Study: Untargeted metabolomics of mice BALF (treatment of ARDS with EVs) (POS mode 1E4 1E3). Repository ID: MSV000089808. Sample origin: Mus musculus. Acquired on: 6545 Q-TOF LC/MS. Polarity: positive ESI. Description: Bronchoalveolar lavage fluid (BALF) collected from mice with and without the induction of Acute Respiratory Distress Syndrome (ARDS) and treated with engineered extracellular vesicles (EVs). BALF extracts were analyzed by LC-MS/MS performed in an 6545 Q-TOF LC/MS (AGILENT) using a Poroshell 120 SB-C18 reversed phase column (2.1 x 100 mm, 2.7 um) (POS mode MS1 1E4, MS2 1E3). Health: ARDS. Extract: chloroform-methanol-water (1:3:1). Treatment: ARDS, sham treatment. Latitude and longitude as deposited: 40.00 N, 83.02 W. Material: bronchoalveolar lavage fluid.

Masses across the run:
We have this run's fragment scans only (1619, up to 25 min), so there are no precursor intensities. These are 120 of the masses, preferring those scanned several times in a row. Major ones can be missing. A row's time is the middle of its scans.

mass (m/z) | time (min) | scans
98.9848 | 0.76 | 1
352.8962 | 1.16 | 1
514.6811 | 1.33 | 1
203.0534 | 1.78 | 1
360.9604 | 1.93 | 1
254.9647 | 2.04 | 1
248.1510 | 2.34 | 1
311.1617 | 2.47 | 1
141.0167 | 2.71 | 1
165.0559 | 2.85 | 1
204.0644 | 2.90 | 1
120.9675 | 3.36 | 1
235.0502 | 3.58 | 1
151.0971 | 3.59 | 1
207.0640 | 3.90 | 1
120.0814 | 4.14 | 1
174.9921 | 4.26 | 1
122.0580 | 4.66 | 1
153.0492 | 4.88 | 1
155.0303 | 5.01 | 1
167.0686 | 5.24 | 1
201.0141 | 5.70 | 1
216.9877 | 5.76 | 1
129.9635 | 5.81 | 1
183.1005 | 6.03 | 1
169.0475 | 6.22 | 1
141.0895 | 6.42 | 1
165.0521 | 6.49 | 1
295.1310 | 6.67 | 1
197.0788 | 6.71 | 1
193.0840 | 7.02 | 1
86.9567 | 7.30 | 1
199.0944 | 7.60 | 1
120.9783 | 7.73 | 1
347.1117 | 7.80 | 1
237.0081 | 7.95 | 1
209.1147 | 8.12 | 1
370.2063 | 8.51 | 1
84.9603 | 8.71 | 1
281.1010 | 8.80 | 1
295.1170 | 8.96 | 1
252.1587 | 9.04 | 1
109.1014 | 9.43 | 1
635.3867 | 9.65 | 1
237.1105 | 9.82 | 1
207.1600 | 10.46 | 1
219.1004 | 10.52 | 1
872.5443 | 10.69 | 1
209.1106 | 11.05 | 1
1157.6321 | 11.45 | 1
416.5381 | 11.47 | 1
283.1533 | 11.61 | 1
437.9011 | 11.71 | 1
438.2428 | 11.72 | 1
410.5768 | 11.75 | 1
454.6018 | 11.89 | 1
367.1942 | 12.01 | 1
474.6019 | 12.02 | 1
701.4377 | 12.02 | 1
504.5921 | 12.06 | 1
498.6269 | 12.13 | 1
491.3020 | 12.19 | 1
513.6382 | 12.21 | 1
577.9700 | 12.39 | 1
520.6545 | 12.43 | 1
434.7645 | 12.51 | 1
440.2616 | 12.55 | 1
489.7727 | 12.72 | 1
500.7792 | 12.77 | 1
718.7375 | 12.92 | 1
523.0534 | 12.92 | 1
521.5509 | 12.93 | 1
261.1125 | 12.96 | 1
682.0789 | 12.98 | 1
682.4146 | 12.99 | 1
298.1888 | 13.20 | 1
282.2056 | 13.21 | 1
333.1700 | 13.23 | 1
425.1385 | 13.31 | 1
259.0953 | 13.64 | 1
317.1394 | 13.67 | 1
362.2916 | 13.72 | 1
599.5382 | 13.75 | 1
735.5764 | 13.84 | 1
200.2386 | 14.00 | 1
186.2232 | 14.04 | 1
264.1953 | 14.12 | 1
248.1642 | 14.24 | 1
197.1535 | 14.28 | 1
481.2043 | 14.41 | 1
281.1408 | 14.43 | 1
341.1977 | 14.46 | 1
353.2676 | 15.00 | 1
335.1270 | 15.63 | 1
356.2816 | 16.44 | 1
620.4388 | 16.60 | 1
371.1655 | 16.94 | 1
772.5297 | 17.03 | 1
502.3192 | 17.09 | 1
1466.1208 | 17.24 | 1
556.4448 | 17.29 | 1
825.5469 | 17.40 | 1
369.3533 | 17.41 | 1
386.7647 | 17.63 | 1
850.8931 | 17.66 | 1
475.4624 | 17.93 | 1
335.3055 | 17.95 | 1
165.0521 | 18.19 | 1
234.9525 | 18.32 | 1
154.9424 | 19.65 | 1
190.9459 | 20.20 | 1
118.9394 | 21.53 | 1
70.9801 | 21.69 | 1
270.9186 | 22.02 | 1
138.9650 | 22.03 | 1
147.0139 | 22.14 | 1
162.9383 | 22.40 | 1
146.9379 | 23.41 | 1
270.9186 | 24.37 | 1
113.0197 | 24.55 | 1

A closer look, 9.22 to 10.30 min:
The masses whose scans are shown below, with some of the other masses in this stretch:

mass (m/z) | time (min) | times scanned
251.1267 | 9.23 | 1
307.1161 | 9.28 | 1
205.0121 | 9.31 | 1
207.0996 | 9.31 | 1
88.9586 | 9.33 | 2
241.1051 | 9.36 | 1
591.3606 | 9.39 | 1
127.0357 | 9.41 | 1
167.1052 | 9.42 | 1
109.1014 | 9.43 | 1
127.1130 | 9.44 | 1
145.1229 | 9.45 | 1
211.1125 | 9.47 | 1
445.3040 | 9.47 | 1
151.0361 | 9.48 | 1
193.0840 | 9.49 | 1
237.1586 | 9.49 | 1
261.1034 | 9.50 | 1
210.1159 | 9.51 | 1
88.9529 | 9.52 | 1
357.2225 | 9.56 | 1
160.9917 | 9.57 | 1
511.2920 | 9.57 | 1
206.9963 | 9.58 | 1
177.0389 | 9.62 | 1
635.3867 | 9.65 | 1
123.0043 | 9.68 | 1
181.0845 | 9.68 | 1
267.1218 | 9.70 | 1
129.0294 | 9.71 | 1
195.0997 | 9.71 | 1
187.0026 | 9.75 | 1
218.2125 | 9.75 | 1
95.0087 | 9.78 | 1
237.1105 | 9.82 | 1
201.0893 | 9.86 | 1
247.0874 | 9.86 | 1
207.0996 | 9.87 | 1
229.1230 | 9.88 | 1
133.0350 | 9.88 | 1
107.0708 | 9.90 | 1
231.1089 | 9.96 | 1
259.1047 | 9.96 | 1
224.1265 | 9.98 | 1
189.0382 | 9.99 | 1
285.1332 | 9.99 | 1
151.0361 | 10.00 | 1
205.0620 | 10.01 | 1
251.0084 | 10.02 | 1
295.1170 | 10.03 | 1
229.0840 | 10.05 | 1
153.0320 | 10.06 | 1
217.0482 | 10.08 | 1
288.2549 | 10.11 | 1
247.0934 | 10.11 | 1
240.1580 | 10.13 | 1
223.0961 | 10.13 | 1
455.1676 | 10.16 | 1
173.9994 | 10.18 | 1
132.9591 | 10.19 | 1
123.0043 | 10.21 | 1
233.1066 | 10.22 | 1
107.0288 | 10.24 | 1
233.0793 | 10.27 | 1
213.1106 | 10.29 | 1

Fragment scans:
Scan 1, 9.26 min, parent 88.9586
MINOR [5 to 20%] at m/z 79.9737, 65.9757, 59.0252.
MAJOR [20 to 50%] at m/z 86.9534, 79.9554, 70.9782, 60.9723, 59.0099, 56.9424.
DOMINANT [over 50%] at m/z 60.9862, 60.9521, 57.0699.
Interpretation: Reads as inorganic or metal-containing ion. Confidence 0.80.

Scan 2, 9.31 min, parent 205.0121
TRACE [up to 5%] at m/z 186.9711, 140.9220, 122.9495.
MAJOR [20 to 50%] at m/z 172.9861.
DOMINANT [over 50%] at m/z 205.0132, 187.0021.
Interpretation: Reads as inorganic or metal-containing ion. A better scan would help confirm this. Confidence 0.76.

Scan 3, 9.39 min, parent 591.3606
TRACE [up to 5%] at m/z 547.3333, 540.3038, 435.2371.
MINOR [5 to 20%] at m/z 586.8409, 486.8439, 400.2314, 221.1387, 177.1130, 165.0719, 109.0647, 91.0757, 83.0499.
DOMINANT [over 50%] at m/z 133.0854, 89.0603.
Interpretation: Ion formula probably C26H55O14+. This ion alone may not settle the call. Confidence 0.88.
Peaks: 83.0499 C5H7O+; 89.0603 C4H9O2+; 91.0757 C4H11O2+; 109.0647 C7H9O+; 133.0854 C6H13O3+; 177.1130 C8H17O4+; 221.1387 C10H21O5+; 547.3333 C24H51O13+ loss of C2H4O

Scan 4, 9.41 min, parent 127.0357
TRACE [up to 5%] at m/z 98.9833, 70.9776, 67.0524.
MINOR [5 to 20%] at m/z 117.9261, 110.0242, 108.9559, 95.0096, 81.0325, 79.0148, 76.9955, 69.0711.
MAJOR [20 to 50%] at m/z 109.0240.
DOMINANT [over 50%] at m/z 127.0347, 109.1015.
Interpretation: Reads as magnesium adduct ion (MgC3H7N2O2+). A better scan would help confirm this. Confidence 0.69.

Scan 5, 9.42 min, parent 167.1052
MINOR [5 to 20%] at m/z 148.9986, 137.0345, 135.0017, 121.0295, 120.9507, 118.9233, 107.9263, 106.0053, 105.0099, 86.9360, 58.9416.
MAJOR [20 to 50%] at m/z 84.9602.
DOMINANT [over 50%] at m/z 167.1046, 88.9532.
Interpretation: Composition C8H16NaO2+; not identified further. This ion alone may not settle the call.

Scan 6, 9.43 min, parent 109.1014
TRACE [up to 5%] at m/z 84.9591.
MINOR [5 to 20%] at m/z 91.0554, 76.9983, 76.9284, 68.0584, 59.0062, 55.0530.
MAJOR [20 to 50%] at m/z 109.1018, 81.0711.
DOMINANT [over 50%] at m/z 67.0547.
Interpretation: C8H13+; most likely C8H14O as [M+H-H2O]+. No structure assigned. A better scan would help confirm this. Confidence 0.76.
Peaks: 67.0547 C5H7+ loss of C3H6; 81.0711 C6H9+ loss of C2H4; 109.1018 precursor

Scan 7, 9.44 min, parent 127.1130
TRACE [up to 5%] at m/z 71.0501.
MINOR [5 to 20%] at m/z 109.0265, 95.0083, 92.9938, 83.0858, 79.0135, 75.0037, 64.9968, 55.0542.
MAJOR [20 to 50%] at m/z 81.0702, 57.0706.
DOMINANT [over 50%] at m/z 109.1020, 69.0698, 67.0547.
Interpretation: C8H15O+; most likely C8H14O as [M+H]+. No structure assigned. Confidence 0.80.
Chance of each structure for C8H14O [M+H]+: sulcatone, CC(=O)CCC=C(C)C: 0.19; 5-Octen-2-one, CCC=CCCC(C)=O: 0.07; 3,3-dimethylcyclohexan-1-one, CC1(C)CCCC(=O)C1: 0.04; 5-Methyl-5-hepten-2-one, CC=C(C)CCC(C)=O: 0.03; not listed: 0.67
Peaks: 55.0542 C4H7+ loss of C4H8O; 57.0706 C4H9+ loss of C4H6O; 67.0547 C5H7+ loss of C3H8O; 69.0698 C5H9+ loss of C3H6O; 71.0501 C4H7O+ loss of C4H8; 81.0702 C6H9+ loss of C2H6O; 83.0858 C6H11+ loss of C2H4O; 109.1020 C8H13+ loss of H2O

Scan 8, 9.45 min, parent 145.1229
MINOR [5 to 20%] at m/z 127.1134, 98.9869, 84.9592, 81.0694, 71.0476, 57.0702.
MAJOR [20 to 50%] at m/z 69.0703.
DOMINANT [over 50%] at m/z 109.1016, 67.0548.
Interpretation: C8H17O2+; most likely C8H16O2 as [M+H]+. No structure assigned. Confidence 0.93.
Peaks: 57.0702 C4H9+ loss of C4H8O2; 67.0548 C5H7+; 69.0703 C5H9+ loss of C3H8O2; 81.0694 C6H9+; 109.1016 C8H13+ loss of 2 H2O

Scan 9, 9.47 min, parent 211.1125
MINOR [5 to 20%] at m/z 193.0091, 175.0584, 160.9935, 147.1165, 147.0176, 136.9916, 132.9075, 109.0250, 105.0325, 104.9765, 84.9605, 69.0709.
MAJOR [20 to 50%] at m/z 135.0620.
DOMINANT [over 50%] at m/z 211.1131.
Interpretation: Formula: undetermined. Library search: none.

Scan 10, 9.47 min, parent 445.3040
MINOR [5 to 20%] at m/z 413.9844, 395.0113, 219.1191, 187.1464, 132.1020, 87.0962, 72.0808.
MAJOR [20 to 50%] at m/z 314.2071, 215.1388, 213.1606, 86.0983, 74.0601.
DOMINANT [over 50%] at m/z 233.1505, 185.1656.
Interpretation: C21H41N4O6+; most likely C21H40N4O6 as [M+H]+. No structure assigned. Confidence 0.94.
Peaks: 72.0808 C4H10N+; 74.0601 C3H8NO+; 132.1020 C6H14NO2+; 185.1656 C10H21N2O+; 213.1606 C11H21N2O2+; 215.1388 C10H19N2O3+; 233.1505 C10H21N2O4+; 314.2071 C15H28N3O4+

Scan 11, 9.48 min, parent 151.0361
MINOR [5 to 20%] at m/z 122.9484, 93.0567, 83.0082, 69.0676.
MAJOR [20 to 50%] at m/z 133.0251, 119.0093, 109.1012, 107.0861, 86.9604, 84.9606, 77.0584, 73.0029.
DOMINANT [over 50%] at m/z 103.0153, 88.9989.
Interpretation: Mass differences fit H2O to 133.0251, CH4O to 119.0093. Formula: undetermined. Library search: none.

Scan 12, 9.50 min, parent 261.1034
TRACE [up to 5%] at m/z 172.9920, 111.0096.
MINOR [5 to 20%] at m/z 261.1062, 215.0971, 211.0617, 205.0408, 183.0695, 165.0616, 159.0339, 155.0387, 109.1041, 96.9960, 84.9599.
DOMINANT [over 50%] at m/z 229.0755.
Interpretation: Reads as calcium adduct ion (CaC10H21O5+). Confidence 0.77.

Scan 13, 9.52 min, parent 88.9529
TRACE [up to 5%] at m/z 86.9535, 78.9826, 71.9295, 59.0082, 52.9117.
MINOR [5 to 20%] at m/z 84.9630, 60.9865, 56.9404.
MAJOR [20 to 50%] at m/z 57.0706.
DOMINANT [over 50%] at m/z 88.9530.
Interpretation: Reads as inorganic or metal-containing ion. Confidence 0.80.

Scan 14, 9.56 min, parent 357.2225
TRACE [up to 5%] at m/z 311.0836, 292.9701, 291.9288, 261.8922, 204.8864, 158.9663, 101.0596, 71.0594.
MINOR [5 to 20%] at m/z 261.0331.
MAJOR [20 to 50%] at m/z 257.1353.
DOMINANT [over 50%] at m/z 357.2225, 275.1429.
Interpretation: Formula candidates: C18H33N2O3S+, score 0.32. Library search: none.

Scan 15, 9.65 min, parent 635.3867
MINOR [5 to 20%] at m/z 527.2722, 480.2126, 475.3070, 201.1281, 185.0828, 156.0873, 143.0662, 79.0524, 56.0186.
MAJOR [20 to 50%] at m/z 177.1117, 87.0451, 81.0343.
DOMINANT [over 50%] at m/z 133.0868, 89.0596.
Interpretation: [M+H]+ of C28H58O15, probably HO-PEG14-OH, OCCOCCOCCOCCOCCOCCOCCOCCOCCOCCOCCOCCOCCOCCO. Confidence 0.85. Class: Organooxygen compounds.
Chance of each structure for C28H58O15 [M+H]+: HO-PEG14-OH, OCCOCCOCCOCCOCCOCCOCCOCCOCCOCCOCCOCCOCCOCCO: 0.85; not listed: 0.15
Peaks: 81.0343 C5H5O+; 87.0451 C4H7O2+; 89.0596 C4H9O2+ (piece *CCOCCO); 133.0868 C6H13O3+ (piece *CCOCCOCCO); 177.1117 C8H17O4+ (piece *CCOCCOCCOCCO); 201.1281 C14H17O+

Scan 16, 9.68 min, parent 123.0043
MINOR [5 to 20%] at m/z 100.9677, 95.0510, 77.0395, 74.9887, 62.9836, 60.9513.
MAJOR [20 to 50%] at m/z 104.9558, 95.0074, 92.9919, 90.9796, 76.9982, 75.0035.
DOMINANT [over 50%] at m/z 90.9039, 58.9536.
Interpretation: Reads as inorganic or metal-containing ion. A better scan would help confirm this. Confidence 0.78.

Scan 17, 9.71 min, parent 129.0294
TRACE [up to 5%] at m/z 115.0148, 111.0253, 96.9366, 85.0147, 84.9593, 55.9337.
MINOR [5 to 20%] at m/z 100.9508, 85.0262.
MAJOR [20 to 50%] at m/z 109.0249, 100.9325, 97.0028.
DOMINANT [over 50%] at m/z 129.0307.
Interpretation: Reads as inorganic or metal-containing ion. A better scan would help confirm this. Confidence 0.72.

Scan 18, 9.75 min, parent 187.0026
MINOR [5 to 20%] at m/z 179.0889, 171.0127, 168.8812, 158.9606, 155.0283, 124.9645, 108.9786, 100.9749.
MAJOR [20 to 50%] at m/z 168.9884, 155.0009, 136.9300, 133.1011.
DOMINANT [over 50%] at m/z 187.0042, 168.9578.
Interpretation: Reads as inorganic or metal-containing ion. A better scan would help confirm this. Confidence 0.78.

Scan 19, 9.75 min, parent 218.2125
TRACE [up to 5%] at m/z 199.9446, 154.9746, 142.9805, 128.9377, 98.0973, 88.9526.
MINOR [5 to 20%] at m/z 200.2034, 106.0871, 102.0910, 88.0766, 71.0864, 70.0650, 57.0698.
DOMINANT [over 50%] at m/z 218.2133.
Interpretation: [M+H]+ of C12H27NO2; best candidate, uncertain: 2-[2-hydroxyethyl(octyl)amino]ethanol, CCCCCCCCN(CCO)CCO. Confidence 0.57. Class: Organonitrogen compounds.
Chance of each structure: 2-[2-hydroxyethyl(octyl)amino]ethanol, CCCCCCCCN(CCO)CCO as [M+H]+: 0.57; Dodecanoic acid, CCCCCCCCCCCC(=O)O as [M+NH4]+: 0.07; not listed: 0.36
Peaks: 57.0698 C4H9+; 70.0650 C4H8N+; 71.0864 C5H11+; 88.0766 C4H10NO+; 98.0973 C6H12N+; 102.0910 C5H12NO+; 106.0871 C4H12NO2+; 218.2133 precursor

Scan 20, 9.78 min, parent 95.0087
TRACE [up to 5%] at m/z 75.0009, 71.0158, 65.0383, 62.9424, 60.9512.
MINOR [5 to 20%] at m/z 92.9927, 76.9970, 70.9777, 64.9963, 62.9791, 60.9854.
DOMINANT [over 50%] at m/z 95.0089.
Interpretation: Mass differences fit H2O to 76.9970. Formula: undetermined. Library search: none.

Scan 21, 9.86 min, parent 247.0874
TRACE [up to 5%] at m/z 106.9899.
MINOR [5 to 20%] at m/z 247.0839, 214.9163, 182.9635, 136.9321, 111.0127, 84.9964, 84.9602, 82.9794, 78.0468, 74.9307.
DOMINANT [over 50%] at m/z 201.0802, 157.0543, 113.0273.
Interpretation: Reads as calcium adduct ion (CaC9H19O5+). Confidence 0.79.

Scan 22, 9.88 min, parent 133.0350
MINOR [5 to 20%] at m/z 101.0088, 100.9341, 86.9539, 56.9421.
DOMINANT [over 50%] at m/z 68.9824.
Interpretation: Reads as magnesium adduct ion (MgC3H9O4+). Confidence 0.74.

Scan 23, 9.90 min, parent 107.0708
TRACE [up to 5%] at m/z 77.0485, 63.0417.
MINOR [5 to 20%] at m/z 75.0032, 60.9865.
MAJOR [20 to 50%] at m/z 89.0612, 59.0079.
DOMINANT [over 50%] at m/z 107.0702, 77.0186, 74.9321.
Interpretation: Composition C4H11O3+; not identified further. A better scan would help confirm this.

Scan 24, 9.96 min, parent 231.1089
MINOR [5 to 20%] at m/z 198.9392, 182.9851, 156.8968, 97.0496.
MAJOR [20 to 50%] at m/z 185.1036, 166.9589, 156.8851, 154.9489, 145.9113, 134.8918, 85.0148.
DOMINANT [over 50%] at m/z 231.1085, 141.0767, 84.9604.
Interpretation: Mass differences fit CH2O2 to 185.1036. Formula: undetermined. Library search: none.

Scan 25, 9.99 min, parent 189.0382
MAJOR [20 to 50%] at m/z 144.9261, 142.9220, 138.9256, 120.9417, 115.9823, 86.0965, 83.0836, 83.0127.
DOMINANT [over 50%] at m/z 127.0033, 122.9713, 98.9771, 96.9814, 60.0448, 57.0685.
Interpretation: Reads as inorganic or metal-containing ion. Confidence 0.65.

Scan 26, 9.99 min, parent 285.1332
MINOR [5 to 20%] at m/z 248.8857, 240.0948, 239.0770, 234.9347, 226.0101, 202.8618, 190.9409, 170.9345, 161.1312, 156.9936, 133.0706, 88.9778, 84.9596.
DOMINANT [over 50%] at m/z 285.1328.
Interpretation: Formula: undetermined. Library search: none.

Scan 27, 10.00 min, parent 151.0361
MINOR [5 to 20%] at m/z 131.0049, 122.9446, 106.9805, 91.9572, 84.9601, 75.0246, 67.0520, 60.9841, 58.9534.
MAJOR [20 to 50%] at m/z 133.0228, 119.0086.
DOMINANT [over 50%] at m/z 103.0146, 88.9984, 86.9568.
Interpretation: Ion formula probably C3H7N2O5+. A better scan would help confirm this. Confidence 0.72.
Peaks: 103.0146 C2H3N2O3+ loss of CH4O2; 119.0086 C2H3N2O4+ loss of CH4O

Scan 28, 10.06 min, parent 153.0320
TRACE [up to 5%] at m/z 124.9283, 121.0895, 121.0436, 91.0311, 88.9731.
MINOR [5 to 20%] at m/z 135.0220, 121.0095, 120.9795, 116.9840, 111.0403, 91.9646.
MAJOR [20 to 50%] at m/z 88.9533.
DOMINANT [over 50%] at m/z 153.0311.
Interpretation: Reads as inorganic or metal-containing ion. Confidence 0.80.

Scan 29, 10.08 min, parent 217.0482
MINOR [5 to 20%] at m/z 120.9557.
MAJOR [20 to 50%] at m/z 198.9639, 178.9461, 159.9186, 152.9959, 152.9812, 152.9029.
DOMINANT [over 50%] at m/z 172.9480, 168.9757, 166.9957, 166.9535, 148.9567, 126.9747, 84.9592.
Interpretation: Reads as inorganic or metal-containing ion. Confidence 0.65.

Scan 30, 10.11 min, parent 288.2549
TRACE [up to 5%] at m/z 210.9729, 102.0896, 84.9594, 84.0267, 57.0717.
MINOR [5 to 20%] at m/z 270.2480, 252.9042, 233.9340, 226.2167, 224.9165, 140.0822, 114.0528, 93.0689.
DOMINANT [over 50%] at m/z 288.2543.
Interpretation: Ion formula probably C16H34NO3+.

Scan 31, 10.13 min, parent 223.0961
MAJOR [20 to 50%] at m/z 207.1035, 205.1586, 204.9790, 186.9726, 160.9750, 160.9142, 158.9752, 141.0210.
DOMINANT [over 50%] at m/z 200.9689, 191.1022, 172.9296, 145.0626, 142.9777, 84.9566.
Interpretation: Ion formula probably C10H16NaO4+. A better scan would help confirm this. Much of the strong signal is not assigned to this ion.

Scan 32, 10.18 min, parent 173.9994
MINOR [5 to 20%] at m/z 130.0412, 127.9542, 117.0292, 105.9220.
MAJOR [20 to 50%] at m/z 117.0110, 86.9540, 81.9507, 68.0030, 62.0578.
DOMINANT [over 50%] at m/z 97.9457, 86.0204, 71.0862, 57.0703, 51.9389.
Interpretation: Formula: undetermined. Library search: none.

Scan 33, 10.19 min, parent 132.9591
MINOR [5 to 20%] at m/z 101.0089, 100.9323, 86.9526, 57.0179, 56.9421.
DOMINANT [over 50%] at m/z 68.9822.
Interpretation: Reads as inorganic or metal-containing ion. Confidence 0.80.

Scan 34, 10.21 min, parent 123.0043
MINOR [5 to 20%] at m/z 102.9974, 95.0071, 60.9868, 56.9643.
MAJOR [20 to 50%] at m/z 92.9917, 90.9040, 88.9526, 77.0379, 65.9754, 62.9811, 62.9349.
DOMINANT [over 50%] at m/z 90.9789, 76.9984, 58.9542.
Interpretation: Reads as inorganic or metal-containing ion. A better scan would help confirm this. Confidence 0.78.

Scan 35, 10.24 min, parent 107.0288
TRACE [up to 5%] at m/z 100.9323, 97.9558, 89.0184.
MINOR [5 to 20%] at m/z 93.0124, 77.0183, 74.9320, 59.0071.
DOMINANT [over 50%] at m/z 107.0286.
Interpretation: Mass differences fit H2O to 89.0184, CH2O to 77.0183. Formula: undetermined. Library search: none.

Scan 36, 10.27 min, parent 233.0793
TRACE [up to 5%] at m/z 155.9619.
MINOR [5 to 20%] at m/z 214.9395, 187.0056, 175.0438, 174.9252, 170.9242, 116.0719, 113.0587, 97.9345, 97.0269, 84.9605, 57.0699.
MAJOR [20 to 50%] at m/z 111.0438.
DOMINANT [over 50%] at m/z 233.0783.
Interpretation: Composition C11H14NaO4+; not identified further. This ion alone may not settle the call.

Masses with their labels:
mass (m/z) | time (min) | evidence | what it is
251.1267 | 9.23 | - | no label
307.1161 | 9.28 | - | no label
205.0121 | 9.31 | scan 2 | probably an inorganic or metal-containing ion
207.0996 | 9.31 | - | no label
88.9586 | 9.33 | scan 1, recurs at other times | probably an inorganic or metal-containing ion (perhaps background, or a peak's tail)
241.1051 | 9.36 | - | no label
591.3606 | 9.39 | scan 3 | tentatively C26H55O14+
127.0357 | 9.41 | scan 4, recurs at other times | probably a magnesium adduct ion (perhaps background, or a peak's tail)
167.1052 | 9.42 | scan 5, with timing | probably [M+Na]+ of the molecule that gives 145.1229 (C8H16O2)
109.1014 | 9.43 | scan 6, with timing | probably [M+H-2H2O]+ of the molecule that gives 145.1229 (C8H16O2)
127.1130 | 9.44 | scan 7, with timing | probably [M+H-H2O]+ of the molecule that gives 145.1229 (C8H16O2)
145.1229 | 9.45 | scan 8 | probably C8H16O2 [M+H]+
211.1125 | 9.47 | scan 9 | no label
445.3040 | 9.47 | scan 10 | probably C21H40N4O6 [M+H]+
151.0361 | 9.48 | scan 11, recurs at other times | no label (perhaps background, or a peak's tail)
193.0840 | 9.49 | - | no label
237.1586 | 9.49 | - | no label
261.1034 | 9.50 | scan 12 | probably a calcium adduct ion
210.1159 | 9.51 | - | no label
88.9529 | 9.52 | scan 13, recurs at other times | probably an inorganic or metal-containing ion (perhaps background, or a peak's tail)
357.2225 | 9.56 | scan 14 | no label
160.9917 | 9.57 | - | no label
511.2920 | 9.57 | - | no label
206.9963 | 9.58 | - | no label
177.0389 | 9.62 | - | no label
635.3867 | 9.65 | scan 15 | likely HO-PEG14-OH, C28H58O15 [M+H]+, usually a lab contaminant
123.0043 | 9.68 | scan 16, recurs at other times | probably an inorganic or metal-containing ion (perhaps background, or a peak's tail)
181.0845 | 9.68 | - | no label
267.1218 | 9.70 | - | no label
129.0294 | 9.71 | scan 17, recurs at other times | probably an inorganic or metal-containing ion (perhaps background, or a peak's tail)
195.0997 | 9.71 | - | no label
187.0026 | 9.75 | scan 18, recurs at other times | probably an inorganic or metal-containing ion (perhaps background, or a peak's tail)
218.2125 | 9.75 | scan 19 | tentatively 2-[2-hydroxyethyl(octyl)amino]ethanol, C12H27NO2 [M+H]+, usually a lab contaminant
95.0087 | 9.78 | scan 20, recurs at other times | no label (perhaps background, or a peak's tail)
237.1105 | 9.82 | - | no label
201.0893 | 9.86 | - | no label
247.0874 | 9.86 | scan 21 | probably a calcium adduct ion
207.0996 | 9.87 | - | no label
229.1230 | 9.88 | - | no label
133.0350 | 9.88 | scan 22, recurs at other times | probably a magnesium adduct ion (perhaps background, or a peak's tail)
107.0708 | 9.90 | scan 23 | probably C4H11O3+
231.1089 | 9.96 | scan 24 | no label
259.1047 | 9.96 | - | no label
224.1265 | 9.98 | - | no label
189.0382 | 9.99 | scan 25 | probably an inorganic or metal-containing ion
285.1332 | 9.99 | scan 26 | no label
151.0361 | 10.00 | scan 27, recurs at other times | tentatively C3H7N2O5+ (perhaps background, or a peak's tail)
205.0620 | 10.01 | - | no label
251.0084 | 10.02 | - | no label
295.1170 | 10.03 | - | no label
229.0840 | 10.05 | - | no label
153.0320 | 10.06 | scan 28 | probably an inorganic or metal-containing ion
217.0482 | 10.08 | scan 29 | probably an inorganic or metal-containing ion
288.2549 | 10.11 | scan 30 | tentatively C16H34NO3+
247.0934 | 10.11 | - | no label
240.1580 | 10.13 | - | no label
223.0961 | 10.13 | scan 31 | tentatively C10H16NaO4+ (the spectrum may be mixed)
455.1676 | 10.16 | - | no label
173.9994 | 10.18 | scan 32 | no label
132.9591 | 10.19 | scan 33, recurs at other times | probably an inorganic or metal-containing ion (perhaps background, or a peak's tail)
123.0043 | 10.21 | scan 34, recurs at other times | probably an inorganic or metal-containing ion (perhaps background, or a peak's tail)
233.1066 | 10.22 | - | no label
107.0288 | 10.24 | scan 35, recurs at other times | no label (perhaps background, or a peak's tail)
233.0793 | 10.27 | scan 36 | probably C11H14NaO4+
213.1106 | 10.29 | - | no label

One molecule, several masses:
- At 9.45 min, 4 masses probably come from one molecule, C8H16O2: 145.1229 [M+H]+, 167.1052 [M+Na]+, 127.1130 [M+H-H2O]+ and 109.1014 [M+H-2H2O]+.